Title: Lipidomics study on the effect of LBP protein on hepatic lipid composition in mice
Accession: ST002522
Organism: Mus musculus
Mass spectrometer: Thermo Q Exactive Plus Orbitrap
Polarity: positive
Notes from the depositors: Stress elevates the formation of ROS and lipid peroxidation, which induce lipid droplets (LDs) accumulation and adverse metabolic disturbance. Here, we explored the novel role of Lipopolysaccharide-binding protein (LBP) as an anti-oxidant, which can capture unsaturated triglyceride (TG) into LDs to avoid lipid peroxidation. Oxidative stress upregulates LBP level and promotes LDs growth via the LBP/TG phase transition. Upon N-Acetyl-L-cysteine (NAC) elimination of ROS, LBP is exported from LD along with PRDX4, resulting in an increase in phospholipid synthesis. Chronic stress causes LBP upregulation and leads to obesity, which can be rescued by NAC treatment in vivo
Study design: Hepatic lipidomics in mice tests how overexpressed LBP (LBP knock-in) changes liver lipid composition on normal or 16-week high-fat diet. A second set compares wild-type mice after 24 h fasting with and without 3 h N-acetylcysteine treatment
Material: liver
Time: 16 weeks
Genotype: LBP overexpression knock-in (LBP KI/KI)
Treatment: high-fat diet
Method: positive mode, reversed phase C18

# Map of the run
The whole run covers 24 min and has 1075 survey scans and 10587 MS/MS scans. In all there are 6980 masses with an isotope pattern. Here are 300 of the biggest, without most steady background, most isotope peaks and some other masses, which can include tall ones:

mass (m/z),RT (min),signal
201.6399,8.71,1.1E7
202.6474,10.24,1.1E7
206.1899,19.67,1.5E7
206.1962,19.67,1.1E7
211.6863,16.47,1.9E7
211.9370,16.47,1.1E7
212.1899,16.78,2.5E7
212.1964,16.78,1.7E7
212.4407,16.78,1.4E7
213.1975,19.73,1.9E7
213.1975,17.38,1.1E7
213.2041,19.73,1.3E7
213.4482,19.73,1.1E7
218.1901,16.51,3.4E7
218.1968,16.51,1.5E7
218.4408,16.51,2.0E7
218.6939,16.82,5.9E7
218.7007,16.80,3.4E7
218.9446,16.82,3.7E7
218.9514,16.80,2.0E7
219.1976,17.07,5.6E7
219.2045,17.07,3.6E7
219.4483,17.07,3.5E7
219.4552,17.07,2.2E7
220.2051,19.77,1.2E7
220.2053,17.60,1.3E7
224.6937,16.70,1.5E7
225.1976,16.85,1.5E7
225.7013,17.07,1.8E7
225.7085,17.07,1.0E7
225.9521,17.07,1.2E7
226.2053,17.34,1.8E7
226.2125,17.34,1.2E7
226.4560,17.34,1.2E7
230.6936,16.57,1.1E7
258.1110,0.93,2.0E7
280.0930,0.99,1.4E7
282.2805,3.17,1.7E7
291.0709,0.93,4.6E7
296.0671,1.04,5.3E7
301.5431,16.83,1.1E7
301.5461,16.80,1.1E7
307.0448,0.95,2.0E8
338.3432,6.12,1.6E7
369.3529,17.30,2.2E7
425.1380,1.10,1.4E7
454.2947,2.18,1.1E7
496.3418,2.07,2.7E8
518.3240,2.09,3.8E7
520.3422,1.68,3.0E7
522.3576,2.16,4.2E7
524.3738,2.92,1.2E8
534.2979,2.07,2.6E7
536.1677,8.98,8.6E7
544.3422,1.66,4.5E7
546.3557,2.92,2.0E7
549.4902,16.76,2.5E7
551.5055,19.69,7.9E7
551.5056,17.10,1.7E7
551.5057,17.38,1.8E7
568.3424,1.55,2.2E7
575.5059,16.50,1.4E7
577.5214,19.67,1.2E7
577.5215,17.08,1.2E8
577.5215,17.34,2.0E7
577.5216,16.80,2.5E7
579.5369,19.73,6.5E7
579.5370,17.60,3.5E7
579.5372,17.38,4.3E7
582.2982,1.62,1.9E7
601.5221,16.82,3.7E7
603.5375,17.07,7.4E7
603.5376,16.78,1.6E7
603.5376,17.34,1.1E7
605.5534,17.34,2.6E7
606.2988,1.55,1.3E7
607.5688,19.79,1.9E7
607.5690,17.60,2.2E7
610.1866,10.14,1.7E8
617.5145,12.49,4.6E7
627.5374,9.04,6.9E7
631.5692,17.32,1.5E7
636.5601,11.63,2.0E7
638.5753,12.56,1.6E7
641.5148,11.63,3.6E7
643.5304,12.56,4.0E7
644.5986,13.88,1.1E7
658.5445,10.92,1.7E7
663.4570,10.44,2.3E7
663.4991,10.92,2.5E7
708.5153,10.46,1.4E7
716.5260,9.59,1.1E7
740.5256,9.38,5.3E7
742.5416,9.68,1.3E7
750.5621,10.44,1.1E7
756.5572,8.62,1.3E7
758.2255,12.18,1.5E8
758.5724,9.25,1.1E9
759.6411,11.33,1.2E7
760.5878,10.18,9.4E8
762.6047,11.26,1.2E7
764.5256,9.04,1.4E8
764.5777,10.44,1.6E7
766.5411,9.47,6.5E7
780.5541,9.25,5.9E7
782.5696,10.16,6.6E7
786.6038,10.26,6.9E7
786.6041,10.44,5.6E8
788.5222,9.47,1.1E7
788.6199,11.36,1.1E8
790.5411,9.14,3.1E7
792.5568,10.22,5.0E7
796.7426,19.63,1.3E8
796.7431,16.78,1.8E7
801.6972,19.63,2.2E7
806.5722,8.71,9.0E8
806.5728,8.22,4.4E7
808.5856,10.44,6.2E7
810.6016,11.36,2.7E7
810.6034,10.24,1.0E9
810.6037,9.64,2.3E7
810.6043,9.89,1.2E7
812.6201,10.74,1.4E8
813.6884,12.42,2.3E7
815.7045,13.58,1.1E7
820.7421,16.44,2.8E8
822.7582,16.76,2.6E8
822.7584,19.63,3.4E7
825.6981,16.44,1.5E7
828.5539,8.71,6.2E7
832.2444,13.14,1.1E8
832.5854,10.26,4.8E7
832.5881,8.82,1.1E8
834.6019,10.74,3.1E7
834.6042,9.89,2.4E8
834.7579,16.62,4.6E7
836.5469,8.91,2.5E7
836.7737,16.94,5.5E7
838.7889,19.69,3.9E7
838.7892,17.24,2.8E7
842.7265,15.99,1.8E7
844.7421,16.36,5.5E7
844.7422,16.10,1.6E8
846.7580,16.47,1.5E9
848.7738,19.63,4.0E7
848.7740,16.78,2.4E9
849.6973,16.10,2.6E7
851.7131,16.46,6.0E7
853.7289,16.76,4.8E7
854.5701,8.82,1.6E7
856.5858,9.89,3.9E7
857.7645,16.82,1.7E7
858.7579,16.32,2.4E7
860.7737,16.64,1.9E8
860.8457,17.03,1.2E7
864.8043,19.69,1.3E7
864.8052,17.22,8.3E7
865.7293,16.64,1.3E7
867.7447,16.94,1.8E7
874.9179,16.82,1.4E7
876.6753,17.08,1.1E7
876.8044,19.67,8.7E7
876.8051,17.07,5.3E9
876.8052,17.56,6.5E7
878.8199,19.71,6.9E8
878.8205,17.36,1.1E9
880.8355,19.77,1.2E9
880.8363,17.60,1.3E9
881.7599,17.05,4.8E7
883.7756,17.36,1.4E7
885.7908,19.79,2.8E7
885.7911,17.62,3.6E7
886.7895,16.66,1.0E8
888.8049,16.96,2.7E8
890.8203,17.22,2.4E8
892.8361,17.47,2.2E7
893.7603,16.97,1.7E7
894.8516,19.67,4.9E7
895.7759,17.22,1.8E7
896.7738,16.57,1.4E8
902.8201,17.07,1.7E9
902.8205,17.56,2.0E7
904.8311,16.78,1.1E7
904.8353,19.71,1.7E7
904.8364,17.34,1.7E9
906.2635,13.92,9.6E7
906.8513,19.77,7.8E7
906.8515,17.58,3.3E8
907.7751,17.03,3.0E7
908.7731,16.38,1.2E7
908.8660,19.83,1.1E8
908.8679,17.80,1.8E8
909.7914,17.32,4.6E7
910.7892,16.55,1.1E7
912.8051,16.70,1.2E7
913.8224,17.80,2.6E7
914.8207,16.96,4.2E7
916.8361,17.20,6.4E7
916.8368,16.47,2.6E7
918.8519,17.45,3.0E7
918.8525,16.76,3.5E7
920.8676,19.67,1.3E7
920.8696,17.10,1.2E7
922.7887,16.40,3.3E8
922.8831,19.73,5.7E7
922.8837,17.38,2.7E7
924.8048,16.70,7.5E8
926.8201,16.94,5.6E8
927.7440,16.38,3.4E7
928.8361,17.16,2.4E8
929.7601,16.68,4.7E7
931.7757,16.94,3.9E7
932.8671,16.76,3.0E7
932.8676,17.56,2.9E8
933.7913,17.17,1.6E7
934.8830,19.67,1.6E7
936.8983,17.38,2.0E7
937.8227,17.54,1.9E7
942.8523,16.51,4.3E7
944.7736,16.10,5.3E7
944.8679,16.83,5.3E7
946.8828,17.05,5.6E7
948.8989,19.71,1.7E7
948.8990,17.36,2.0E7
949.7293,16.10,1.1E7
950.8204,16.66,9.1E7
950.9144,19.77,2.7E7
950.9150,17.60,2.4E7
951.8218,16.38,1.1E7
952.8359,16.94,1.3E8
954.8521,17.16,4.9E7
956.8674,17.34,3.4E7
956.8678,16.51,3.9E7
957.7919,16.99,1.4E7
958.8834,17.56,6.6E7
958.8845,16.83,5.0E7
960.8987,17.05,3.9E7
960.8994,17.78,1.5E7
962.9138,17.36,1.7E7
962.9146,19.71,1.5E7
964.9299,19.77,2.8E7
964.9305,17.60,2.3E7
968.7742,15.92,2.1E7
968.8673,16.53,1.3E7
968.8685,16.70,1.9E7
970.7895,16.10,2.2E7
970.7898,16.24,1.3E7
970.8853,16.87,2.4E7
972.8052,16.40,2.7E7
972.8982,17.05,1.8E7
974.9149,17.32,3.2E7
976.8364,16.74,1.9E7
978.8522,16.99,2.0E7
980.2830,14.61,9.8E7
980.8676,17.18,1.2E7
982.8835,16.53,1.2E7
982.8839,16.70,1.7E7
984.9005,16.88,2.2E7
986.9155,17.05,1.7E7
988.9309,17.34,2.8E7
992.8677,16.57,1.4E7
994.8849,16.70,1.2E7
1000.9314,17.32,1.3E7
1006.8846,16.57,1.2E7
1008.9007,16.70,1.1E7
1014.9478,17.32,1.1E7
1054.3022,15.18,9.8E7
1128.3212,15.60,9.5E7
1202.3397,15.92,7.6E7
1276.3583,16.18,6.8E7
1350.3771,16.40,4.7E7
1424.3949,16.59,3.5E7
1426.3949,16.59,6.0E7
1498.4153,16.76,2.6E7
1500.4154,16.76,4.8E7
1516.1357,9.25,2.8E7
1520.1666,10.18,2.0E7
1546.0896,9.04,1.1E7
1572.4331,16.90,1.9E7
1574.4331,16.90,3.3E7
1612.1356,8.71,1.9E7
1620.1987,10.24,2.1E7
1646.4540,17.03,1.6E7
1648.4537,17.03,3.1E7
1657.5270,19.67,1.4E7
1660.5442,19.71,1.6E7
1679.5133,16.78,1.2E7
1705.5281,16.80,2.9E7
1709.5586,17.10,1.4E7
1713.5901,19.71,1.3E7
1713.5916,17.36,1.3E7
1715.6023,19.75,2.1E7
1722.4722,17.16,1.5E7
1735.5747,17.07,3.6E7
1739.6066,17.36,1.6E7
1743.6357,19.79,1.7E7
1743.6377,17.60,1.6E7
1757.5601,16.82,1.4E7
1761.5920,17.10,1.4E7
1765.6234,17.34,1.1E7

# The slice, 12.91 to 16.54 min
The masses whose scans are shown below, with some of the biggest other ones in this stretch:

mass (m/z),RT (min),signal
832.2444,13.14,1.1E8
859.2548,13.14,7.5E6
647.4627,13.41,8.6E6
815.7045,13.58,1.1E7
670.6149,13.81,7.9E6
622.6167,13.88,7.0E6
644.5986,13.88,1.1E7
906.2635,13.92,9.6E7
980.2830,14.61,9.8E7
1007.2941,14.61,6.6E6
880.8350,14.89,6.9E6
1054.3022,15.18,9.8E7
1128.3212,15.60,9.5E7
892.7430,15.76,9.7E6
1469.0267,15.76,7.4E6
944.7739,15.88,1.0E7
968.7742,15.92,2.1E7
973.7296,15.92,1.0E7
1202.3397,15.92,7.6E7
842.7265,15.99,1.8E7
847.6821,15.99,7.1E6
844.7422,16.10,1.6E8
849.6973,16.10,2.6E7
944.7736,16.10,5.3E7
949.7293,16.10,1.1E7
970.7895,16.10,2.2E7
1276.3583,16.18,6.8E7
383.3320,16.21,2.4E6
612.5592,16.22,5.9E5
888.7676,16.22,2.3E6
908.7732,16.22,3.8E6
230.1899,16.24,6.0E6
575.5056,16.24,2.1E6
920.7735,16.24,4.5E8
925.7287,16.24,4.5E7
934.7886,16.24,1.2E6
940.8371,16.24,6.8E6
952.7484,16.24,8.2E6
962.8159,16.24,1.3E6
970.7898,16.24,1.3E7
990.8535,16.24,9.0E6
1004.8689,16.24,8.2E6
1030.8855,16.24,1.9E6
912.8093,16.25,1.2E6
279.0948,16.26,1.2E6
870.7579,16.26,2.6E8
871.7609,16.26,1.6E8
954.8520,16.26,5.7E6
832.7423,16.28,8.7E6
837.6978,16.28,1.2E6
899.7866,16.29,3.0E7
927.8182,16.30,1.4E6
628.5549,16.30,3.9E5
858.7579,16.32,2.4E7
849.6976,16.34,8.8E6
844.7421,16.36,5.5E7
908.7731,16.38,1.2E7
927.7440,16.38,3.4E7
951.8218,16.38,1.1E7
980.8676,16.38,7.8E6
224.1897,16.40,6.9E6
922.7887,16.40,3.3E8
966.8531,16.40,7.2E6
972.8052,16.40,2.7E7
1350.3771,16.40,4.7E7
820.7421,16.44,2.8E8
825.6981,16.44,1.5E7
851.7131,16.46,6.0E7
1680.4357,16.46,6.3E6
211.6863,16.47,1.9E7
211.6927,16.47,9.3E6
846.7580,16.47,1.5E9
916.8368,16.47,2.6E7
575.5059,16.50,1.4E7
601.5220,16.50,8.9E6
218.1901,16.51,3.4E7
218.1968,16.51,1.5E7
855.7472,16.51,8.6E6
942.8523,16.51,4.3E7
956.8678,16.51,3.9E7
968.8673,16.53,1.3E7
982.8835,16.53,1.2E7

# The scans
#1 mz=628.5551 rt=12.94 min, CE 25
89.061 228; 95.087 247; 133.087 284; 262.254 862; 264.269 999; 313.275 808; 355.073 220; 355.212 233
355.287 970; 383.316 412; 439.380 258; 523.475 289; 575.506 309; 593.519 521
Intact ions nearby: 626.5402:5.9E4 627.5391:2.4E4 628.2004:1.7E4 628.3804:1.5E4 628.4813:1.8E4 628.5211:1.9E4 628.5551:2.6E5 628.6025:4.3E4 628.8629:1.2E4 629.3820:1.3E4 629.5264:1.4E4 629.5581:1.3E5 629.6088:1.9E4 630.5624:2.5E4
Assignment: Ion formula probably C37H74NO6+. Likely class: Glycerolipids.
Annotated peaks:
- 593.519 C37H69O5+
- 575.506 C37H67O4+
- 523.475 C33H63O4+
- 439.380 C27H51O4+
- 355.287 C21H39O4+
- 262.254 C18H32N+
- 95.087 C7H11+

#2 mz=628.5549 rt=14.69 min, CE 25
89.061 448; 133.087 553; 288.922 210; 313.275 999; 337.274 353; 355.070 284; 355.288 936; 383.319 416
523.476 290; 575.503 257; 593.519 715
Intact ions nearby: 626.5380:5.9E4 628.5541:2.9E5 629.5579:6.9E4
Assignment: Likely formula C37H70O6 ([M+NH4]+, ion C37H74NO6+). Likely class: Glycerolipids.
Annotated peaks:
- 593.519 C37H69O5+
- 523.476 C33H63O4+
- 383.319 C23H43O4+
- 355.288 C21H39O4+
- 313.275 C19H37O3+

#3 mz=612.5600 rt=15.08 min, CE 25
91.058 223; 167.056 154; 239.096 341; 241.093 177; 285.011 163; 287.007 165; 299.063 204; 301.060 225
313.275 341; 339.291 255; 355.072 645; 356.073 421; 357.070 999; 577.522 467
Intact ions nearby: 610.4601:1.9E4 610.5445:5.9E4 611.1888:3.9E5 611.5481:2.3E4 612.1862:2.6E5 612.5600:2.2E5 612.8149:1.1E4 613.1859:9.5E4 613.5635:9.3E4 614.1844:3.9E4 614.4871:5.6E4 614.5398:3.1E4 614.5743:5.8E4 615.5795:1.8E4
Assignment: Ion formula C37H74NO5+; adduct and structure open. Some main peaks are unassigned, so the spectrum may be mixed. The spectrum may be mixed.

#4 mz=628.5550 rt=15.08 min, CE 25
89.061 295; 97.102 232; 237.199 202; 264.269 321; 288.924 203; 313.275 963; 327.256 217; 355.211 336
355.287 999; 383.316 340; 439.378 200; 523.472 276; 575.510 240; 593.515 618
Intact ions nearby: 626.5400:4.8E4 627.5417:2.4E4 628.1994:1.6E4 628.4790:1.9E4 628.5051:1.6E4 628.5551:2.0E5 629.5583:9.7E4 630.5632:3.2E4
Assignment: Small ions: 97.102 C7H13+, 89.061 C4H9O2+.

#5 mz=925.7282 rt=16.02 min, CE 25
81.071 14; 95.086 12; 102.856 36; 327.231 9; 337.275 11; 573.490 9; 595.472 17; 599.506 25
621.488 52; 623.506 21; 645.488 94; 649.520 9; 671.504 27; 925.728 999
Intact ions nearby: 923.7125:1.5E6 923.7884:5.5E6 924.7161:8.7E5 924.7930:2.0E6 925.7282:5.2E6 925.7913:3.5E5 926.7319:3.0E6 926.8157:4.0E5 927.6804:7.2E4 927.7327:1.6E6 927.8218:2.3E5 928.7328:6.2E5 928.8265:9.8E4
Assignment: Ion formula probably C59H98NaO6+.
Annotated peaks:
- 925.728 C59H98NaO6+ (precursor)
- 671.504 C43H68NaO4+
- 649.520 C41H70NaO4+
- 645.488 C41H66NaO4+
- 621.488 C39H66NaO4+
- 599.506 C37H68NaO4+
- 595.472 C37H64NaO4+
- 573.490 C35H66NaO4+
- 337.275 C19H38NaO3+
- 327.231 C20H32NaO2+
- 95.086 C7H11+
- 81.071 C6H9+

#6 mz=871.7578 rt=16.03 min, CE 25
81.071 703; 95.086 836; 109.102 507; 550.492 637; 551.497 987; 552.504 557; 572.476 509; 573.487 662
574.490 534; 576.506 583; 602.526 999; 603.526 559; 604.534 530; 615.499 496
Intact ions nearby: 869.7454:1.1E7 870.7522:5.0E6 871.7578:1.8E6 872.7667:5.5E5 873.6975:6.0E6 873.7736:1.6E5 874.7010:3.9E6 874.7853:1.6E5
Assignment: Ion formula C55H100NO6+; adduct and structure open. Likely class: Glycerolipids. What was isolated is the M+1 isotope of that ion.

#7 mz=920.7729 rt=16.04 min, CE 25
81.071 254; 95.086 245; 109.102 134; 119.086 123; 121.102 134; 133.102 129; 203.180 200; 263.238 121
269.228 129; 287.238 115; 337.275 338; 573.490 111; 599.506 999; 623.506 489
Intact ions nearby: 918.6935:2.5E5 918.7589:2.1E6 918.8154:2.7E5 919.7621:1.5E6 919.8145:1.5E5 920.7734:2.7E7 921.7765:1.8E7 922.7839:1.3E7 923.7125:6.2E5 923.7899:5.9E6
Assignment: [M+NH4]+ of TG 56:8, C59H98O6 (rule-based lipid annotation).
Annotated peaks:
- 623.506 C41H67O4+
- 599.506 C39H67O4+
- 573.490 C37H65O4+
- 269.228 C20H29+
- 263.238 C18H31O+
- 203.180 C15H23+
- 133.102 C10H13+
- 121.102 C9H13+
- 119.086 C9H11+
- 109.102 C8H13+
- 95.086 C7H11+
- 81.071 C6H9+

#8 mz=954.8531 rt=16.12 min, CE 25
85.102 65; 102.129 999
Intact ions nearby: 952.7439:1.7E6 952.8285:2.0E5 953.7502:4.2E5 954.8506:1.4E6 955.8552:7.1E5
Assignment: Ion formula probably C61H112NO6+. Likely class: Glycerolipids.
Annotated peaks:
- 85.102 C6H13+

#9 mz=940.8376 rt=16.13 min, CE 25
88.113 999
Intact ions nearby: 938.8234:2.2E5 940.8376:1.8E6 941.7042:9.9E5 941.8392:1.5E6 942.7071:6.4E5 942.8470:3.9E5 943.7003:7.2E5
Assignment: Ion formula probably C60H110NO6+.

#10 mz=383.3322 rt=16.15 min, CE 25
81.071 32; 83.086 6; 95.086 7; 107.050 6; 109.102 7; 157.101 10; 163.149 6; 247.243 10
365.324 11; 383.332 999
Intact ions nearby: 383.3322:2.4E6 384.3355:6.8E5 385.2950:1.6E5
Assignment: [M+H]+ of C27H42O; best candidate, uncertain: 3,5-cholestadien-7-one, CC(C)CCCC(C)C1CCC2C3C(=O)C=C4C=CCCC4(C)C3CCC12C. Likely class: Steroids and steroid derivatives.
Chance of each structure:
- 3,5-cholestadien-7-one, CC(C)CCCC(C)C1CCC2C3C(=O)C=C4C=CCCC4(C)C3CCC12C as [M+H]+, p=0.51
- CC(C)CCCC(C)C1CCC2C3=CC=C4CC(=O)CCC4(C)C3CCC21C as [M+H]+, p=0.13
- 7-Oxocholesterol, CC(C)CCCC(C)C1CCC2C3C(=O)C=C4CC(O)CCC4(C)C3CCC12C as [M+H-H2O]+, p=0.04
- CC(C)CCCC(C)C1CCC2C3C(C=O)=C4C=CCCC4(C)C3CCC12C as [M+H]+, p=0.04
- something else, p=0.28
Annotated peaks:
- 383.332 C27H43O+ (precursor)
- 365.324 C27H41+
- 163.149 C12H19+
- 109.102 C8H13+
- 107.050 C7H7O+
- 95.086 C7H11+
- 83.086 C6H11+
- 81.071 C6H9+

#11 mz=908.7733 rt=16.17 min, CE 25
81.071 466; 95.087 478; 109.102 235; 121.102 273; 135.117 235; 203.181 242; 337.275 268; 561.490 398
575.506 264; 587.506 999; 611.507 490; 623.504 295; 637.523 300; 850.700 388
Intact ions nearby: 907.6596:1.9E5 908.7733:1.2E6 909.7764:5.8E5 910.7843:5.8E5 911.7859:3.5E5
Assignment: Ion formula C58H102NO6+; adduct and structure open. Likely class: Glycerolipids.
Annotated peaks:
- 850.700 C54H92NO6+
- 637.523 C42H69O4+
- 611.507 C40H67O4+
- 587.506 C38H67O4+
- 561.490 C36H65O4+
- 203.181 C15H23+
- 135.117 C10H15+
- 121.102 C9H13+
- 109.102 C8H13+
- 95.087 C7H11+
- 81.071 C6H9+

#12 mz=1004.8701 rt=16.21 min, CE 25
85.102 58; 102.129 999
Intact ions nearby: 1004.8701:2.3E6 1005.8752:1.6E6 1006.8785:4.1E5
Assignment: Ion formula probably C65H114NO6+.
Annotated peaks:
- 102.129 C6H16N+
- 85.102 C6H13+

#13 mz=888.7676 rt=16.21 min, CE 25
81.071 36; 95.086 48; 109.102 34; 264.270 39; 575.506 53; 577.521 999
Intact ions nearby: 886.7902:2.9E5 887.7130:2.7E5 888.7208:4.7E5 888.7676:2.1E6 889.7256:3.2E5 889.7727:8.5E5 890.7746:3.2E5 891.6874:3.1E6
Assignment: Ion formula C55H102NO7+; adduct and structure open.

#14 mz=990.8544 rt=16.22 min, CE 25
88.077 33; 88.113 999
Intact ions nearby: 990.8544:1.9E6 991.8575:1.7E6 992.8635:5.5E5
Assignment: Ion formula probably C64H112NO6+. Likely class: Glycerolipids. This scan alone may not settle the call.

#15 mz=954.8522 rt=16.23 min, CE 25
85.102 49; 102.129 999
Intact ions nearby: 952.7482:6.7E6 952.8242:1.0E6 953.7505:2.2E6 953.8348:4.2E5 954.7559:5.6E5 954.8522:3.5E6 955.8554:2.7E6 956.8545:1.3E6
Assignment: Ion formula probably C61H112NO6+.
Annotated peaks:
- 85.102 C6H13+

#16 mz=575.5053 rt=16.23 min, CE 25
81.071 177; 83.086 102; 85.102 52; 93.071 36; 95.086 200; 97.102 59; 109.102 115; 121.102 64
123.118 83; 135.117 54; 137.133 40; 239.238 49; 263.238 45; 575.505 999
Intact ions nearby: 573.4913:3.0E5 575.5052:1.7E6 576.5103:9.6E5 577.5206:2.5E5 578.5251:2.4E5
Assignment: Likely formula C37H68O5 ([M+H-H2O]+, ion C37H67O4+). Likely class: Glycerolipids.
Annotated peaks:
- 575.505 C37H67O4+ (precursor)
- 239.238 C16H31O+
- 137.133 C10H17+
- 135.117 C10H15+
- 123.118 C9H15+
- 121.102 C9H13+
- 109.102 C8H13+
- 97.102 C7H13+
- 95.086 C7H11+
- 93.071 C7H9+
- 85.102 C6H13+
- 83.086 C6H11+
- 81.071 C6H9+

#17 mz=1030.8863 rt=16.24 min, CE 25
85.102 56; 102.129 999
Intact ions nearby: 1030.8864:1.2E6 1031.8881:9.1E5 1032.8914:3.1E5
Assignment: Small ions: 102.129 C6H16N+, 85.102 C6H13+.

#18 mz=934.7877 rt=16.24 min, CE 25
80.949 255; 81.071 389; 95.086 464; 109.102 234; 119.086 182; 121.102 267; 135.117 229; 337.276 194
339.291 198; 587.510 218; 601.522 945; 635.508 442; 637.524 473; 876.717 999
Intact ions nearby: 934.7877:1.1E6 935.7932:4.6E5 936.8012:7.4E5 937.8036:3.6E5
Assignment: Ion formula probably C60H104NO6+.
Annotated peaks:
- 876.717 C56H94NO6+
- 637.524 C42H69O4+
- 635.508 C42H67O4+
- 601.522 C39H69O4+
- 587.510 C38H67O4+
- 339.291 C21H39O3+
- 337.276 C21H37O3+
- 135.117 C10H15+
- 121.102 C9H13+
- 119.086 C9H11+
- 109.102 C8H13+
- 95.086 C7H11+
- 81.071 C6H9+

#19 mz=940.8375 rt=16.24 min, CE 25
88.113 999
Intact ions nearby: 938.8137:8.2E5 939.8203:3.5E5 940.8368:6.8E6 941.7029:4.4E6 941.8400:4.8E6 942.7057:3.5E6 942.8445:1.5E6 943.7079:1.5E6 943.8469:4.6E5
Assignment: Ion formula probably C60H110NO6+.

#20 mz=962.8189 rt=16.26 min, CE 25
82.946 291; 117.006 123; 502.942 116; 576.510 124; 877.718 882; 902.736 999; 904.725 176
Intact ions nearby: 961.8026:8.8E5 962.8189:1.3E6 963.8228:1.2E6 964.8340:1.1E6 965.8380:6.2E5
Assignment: Ion formula probably C62H108NO6+. This scan alone may not settle the call.

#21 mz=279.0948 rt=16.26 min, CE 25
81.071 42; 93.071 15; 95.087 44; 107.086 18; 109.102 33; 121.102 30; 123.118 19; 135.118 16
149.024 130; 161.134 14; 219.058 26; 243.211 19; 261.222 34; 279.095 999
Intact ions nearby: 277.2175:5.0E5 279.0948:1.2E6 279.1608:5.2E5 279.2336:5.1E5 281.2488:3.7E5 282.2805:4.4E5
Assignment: Ion formula probably C18H16OP+.

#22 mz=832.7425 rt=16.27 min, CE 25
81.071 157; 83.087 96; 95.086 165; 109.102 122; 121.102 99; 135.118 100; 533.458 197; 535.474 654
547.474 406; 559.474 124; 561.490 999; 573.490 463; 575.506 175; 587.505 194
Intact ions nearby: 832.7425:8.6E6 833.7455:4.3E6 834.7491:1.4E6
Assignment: [M+NH4]+ of TG 49:3, C52H94O6 (rule-based lipid annotation).
Annotated peaks:
- 575.506 C37H67O4+
- 573.490 C37H65O4+
- 561.490 C36H65O4+
- 547.474 C35H63O4+
- 535.474 C34H63O4+
- 135.118 C10H15+
- 121.102 C9H13+
- 109.102 C8H13+
- 95.086 C7H11+
- 83.087 C6H11+
- 81.071 C6H9+

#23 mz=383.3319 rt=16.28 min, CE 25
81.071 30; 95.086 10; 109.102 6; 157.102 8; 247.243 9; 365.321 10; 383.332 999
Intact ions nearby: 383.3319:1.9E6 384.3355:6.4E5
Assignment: [M+H]+ of C27H42O; best candidate, uncertain: 3,5-cholestadien-7-one, CC(C)CCCC(C)C1CCC2C3C(=O)C=C4C=CCCC4(C)C3CCC12C. Likely class: Steroids and steroid derivatives.
Chance of each structure:
- 3,5-cholestadien-7-one, CC(C)CCCC(C)C1CCC2C3C(=O)C=C4C=CCCC4(C)C3CCC12C as [M+H]+, p=0.51
- CC(C)CCCC(C)C1CCC2C3=CC=C4CC(=O)CCC4(C)C3CCC21C as [M+H]+, p=0.13
- 7-Oxocholesterol, CC(C)CCCC(C)C1CCC2C3C(=O)C=C4CC(O)CCC4(C)C3CCC12C as [M+H-H2O]+, p=0.04
- CC(C)CCCC(C)C1CCC2C3C(C=O)=C4C=CCCC4(C)C3CCC12C as [M+H]+, p=0.04
- something else, p=0.28
Annotated peaks:
- 383.332 C27H43O+ (precursor)
- 157.102 C12H13+
- 109.102 C8H13+
- 95.086 C7H11+
- 81.071 C6H9+

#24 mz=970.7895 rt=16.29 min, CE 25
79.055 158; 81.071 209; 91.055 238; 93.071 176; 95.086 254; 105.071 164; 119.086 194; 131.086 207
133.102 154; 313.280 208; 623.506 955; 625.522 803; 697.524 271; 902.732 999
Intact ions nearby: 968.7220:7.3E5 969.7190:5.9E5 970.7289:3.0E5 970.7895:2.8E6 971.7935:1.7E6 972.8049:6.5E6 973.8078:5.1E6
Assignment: Ion formula C63H104NO6+; adduct and structure open. Likely class: Glycerolipids.
Annotated peaks:
- 902.732 C58H96NO6+
- 697.524 C47H69O4+
- 625.522 C41H69O4+
- 623.506 C41H67O4+
- 313.280 C22H35N+•
- 133.102 C10H13+
- 131.086 C10H11+
- 119.086 C9H11+
- 105.071 C8H9+
- 95.086 C7H11+
- 93.071 C7H9+
- 91.055 C7H7+
- 81.071 C6H9+
- 79.055 C6H7+

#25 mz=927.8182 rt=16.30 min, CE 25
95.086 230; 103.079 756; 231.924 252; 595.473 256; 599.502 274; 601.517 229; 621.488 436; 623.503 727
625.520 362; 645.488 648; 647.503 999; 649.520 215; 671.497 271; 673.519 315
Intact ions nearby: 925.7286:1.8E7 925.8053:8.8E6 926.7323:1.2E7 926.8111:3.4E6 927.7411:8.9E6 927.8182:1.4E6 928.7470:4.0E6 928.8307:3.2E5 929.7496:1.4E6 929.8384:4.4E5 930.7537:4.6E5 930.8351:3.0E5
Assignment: Ion formula C58H107N2O6+; adduct and structure open. This ion alone may not settle the call.
Annotated peaks:
- 673.519 C40H69N2O6+
- 649.520 C38H69N2O6+
- 647.503 C38H67N2O6+
- 645.488 C38H65N2O6+
- 625.520 C36H69N2O6+
- 623.503 C36H67N2O6+
- 621.488 C36H65N2O6+
- 599.502 C34H67N2O6+
- 595.473 C34H63N2O6+
- 95.086 C7H11+

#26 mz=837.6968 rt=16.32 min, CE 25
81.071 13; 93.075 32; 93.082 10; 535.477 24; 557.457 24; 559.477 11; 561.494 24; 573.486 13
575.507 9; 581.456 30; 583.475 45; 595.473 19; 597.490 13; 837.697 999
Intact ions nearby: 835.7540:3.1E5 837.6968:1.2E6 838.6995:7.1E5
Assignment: Appears at about the same time as scan 22, and the two masses fit one molecule, C52H94O6, as [M+NH4]+ there and [M+Na]+ here. That would make the ion C52H94NaO6+.
Annotated peaks:
- 837.697 C52H94NaO6+ (precursor)
- 597.490 C37H66NaO4+
- 595.473 C37H64NaO4+
- 561.494 C36H65O4+
- 557.457 C34H62NaO4+
- 535.477 C34H63O4+
- 81.071 C6H9+

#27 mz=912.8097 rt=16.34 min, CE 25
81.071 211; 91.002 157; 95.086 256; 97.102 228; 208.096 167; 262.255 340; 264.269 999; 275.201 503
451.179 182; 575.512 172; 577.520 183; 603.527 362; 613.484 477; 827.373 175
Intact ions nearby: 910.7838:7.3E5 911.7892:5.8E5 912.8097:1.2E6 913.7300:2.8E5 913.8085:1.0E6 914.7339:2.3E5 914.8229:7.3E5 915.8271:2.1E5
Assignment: Ion formula probably C58H106NO6+. This scan alone may not settle the call.

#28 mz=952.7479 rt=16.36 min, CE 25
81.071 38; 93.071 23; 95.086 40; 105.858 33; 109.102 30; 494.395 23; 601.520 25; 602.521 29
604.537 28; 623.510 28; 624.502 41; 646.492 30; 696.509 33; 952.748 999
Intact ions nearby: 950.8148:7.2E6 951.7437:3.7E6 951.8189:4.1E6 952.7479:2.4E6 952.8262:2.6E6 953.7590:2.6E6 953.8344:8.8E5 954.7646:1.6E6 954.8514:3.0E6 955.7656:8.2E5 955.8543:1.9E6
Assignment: Ion formula probably C61H100NaO6+. Likely class: Glycerolipids. What was isolated is the M+1 isotope of that ion. The spectrum may be mixed.

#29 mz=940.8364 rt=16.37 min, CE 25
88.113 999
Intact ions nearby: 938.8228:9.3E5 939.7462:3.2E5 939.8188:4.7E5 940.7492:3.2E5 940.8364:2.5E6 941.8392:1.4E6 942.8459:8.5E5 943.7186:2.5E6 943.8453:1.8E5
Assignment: Ion formula probably C60H110NO6+.

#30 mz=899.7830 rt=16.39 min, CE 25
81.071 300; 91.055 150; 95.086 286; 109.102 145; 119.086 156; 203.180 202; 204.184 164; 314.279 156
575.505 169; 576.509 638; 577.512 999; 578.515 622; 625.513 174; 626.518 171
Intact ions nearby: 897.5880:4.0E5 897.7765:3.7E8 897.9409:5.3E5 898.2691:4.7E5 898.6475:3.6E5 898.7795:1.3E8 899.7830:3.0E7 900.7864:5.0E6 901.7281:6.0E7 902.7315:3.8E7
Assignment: Ion formula probably C56H103N2O6+. This ion alone may not settle the call.
Annotated peaks:
- 626.518 C40H68NO4+
- 625.513 C40H67NO4+•
- 577.512 C36H67NO4+•
- 575.505 C32H67N2O6+
- 203.180 C15H23+
- 119.086 C9H11+
- 109.102 C8H13+
- 95.086 C7H11+
- 91.055 C7H7+
- 81.071 C6H9+

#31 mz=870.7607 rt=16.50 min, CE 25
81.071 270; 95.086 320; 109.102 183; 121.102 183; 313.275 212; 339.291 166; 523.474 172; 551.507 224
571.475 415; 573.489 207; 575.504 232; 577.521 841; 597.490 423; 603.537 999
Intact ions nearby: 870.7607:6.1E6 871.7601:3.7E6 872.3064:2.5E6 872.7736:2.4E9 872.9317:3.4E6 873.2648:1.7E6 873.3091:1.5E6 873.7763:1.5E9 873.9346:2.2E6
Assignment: Lipid: TG 52:5 (C55H96O6, [M+NH4]+).
Annotated peaks:
- 603.537 C39H71O4+
- 597.490 C39H65O4+
- 571.475 C37H63O4+
- 551.507 C35H67O4+
- 313.275 C19H37O3+
- 121.102 C9H13+
- 109.102 C8H13+
- 95.086 C7H11+
- 81.071 C6H9+

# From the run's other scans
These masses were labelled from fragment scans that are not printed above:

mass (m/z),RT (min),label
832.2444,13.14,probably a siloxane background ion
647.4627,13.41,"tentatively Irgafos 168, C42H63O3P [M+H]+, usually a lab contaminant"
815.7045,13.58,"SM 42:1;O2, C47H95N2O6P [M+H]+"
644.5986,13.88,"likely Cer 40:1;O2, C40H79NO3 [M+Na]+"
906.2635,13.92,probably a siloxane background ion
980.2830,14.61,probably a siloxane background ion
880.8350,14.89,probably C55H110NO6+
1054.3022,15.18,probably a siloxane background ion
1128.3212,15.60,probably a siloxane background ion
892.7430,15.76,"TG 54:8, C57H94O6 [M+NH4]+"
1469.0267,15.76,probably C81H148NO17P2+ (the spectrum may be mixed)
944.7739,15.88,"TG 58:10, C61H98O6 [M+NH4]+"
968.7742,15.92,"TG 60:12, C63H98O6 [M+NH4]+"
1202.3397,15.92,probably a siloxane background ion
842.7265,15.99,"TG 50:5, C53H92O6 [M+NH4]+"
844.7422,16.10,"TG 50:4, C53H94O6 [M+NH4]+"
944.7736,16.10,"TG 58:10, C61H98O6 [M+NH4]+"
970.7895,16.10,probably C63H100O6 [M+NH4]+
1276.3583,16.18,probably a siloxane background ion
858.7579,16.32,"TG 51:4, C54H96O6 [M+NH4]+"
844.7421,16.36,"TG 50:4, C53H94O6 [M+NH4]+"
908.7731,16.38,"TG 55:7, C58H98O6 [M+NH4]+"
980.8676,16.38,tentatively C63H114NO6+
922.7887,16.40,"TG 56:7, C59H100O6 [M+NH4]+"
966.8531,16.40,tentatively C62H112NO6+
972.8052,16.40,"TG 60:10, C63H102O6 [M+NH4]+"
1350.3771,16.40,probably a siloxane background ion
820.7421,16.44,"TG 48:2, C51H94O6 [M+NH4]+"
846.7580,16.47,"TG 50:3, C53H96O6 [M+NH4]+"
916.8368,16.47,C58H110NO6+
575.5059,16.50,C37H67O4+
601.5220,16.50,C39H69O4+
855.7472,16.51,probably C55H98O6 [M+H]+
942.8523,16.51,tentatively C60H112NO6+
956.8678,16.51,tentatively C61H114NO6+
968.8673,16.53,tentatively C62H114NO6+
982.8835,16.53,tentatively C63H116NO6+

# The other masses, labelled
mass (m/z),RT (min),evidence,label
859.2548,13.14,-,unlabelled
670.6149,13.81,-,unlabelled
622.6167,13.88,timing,probably [M+H]+ of the molecule that gives 644.5986 (likely Cer 40:1;O2)
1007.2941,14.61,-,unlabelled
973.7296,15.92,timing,probably [M+Na]+ of the molecule that gives 968.7742 (TG 60:12)
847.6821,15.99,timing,probably [M+Na]+ of the molecule that gives 842.7265 (TG 50:5)
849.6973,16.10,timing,probably [M+Na]+ of the molecule that gives 844.7422 (TG 50:4)
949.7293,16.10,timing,probably [M+Na]+ of the molecule that gives 944.7736 (TG 58:10)
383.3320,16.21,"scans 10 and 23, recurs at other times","tentatively 3,5-cholestadien-7-one, C27H42O [M+H]+ (perhaps background, or a peak's tail)"
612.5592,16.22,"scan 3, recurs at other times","probably C37H74NO5+ (the spectrum may be mixed) (perhaps background, or a peak's tail)"
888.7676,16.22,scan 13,probably C55H102NO7+
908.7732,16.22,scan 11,C58H102NO6+
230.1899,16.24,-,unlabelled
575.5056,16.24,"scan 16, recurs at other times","probably C37H68O5 [M+H-H2O]+ (perhaps background, or a peak's tail)"
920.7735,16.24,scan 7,"TG 56:8, C59H98O6 [M+NH4]+"
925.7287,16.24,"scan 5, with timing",probably [M+Na]+ of the molecule that gives 920.7735 (TG 56:8)
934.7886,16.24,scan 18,tentatively C60H104NO6+
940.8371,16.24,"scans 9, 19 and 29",tentatively C60H110NO6+
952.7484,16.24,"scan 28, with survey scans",probably an isotope peak of 951.7447
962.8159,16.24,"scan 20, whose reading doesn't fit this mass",unlabelled
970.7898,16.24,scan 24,C63H104NO6+
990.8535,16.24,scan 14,tentatively C64H112NO6+
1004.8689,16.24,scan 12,tentatively C65H114NO6+
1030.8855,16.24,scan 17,unlabelled
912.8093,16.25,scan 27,tentatively C58H106NO6+
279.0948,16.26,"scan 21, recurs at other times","tentatively C18H16OP+ (perhaps background, or a peak's tail)"
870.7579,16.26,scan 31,"TG 52:5, C55H96O6 [M+NH4]+"
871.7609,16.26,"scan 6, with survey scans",probably an isotope peak of 870.7579
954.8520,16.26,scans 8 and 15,tentatively C61H112NO6+
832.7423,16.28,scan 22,"TG 49:3, C52H94O6 [M+NH4]+"
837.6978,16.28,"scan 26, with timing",probably [M+Na]+ of the molecule that gives 832.7423 (TG 49:3)
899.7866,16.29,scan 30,tentatively C56H103N2O6+
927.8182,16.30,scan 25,probably C58H107N2O6+
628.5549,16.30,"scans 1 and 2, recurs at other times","probably C37H70O6 [M+NH4]+ (perhaps background, or a peak's tail)"
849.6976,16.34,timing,probably [M+Na]+ of the molecule that gives 844.7421 (TG 50:4)
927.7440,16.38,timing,probably [M+Na]+ of the molecule that gives 922.7887 (TG 56:7)
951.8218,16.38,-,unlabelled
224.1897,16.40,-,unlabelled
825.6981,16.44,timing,probably [M+Na]+ of the molecule that gives 820.7421 (TG 48:2)
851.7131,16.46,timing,probably [M+Na]+ of the molecule that gives 846.7580 (TG 50:3)
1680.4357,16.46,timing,probably [2M+Na]+ of the molecule that gives 846.7580 (TG 50:3)
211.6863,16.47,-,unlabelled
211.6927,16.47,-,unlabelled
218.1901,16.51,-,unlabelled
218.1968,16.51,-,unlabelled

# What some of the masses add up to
- At 13.88 min, 2 masses probably come from one molecule, likely Cer 40:1;O2 (C40H79NO3): 644.5986 [M+Na]+ and 622.6167 [M+H]+.
- At 15.92 min, 2 masses probably come from one molecule, TG 60:12 (C63H98O6): 968.7742 [M+NH4]+ and 973.7296 [M+Na]+.
- At 15.99 min, 2 masses probably come from one molecule, TG 50:5 (C53H92O6): 842.7265 [M+NH4]+ and 847.6821 [M+Na]+.
- At 16.10 min, 2 masses probably come from one molecule, TG 50:4 (C53H94O6): 844.7422 [M+NH4]+ and 849.6973 [M+Na]+.
- At 16.10 min, 2 masses probably come from one molecule, TG 58:10 (C61H98O6): 944.7736 [M+NH4]+ and 949.7293 [M+Na]+.
- At 16.24 min, 2 masses probably come from one molecule, TG 56:8 (C59H98O6): 920.7735 [M+NH4]+ and 925.7287 [M+Na]+.
- At 16.28 min, 2 masses probably come from one molecule, TG 49:3 (C52H94O6): 832.7423 [M+NH4]+ and 837.6978 [M+Na]+.
- At 16.36 min, 2 masses probably come from one molecule, TG 50:4 (C53H94O6): 844.7421 [M+NH4]+ and 849.6976 [M+Na]+.
- At 16.40 min, 2 masses probably come from one molecule, TG 56:7 (C59H100O6): 922.7887 [M+NH4]+ and 927.7440 [M+Na]+.
- At 16.44 min, 2 masses probably come from one molecule, TG 48:2 (C51H94O6): 820.7421 [M+NH4]+ and 825.6981 [M+Na]+.
- At 16.47 min, 3 masses probably come from one molecule, TG 50:3 (C53H96O6): 846.7580 [M+NH4]+, 851.7131 [M+Na]+ and 1680.4357 [2M+Na]+.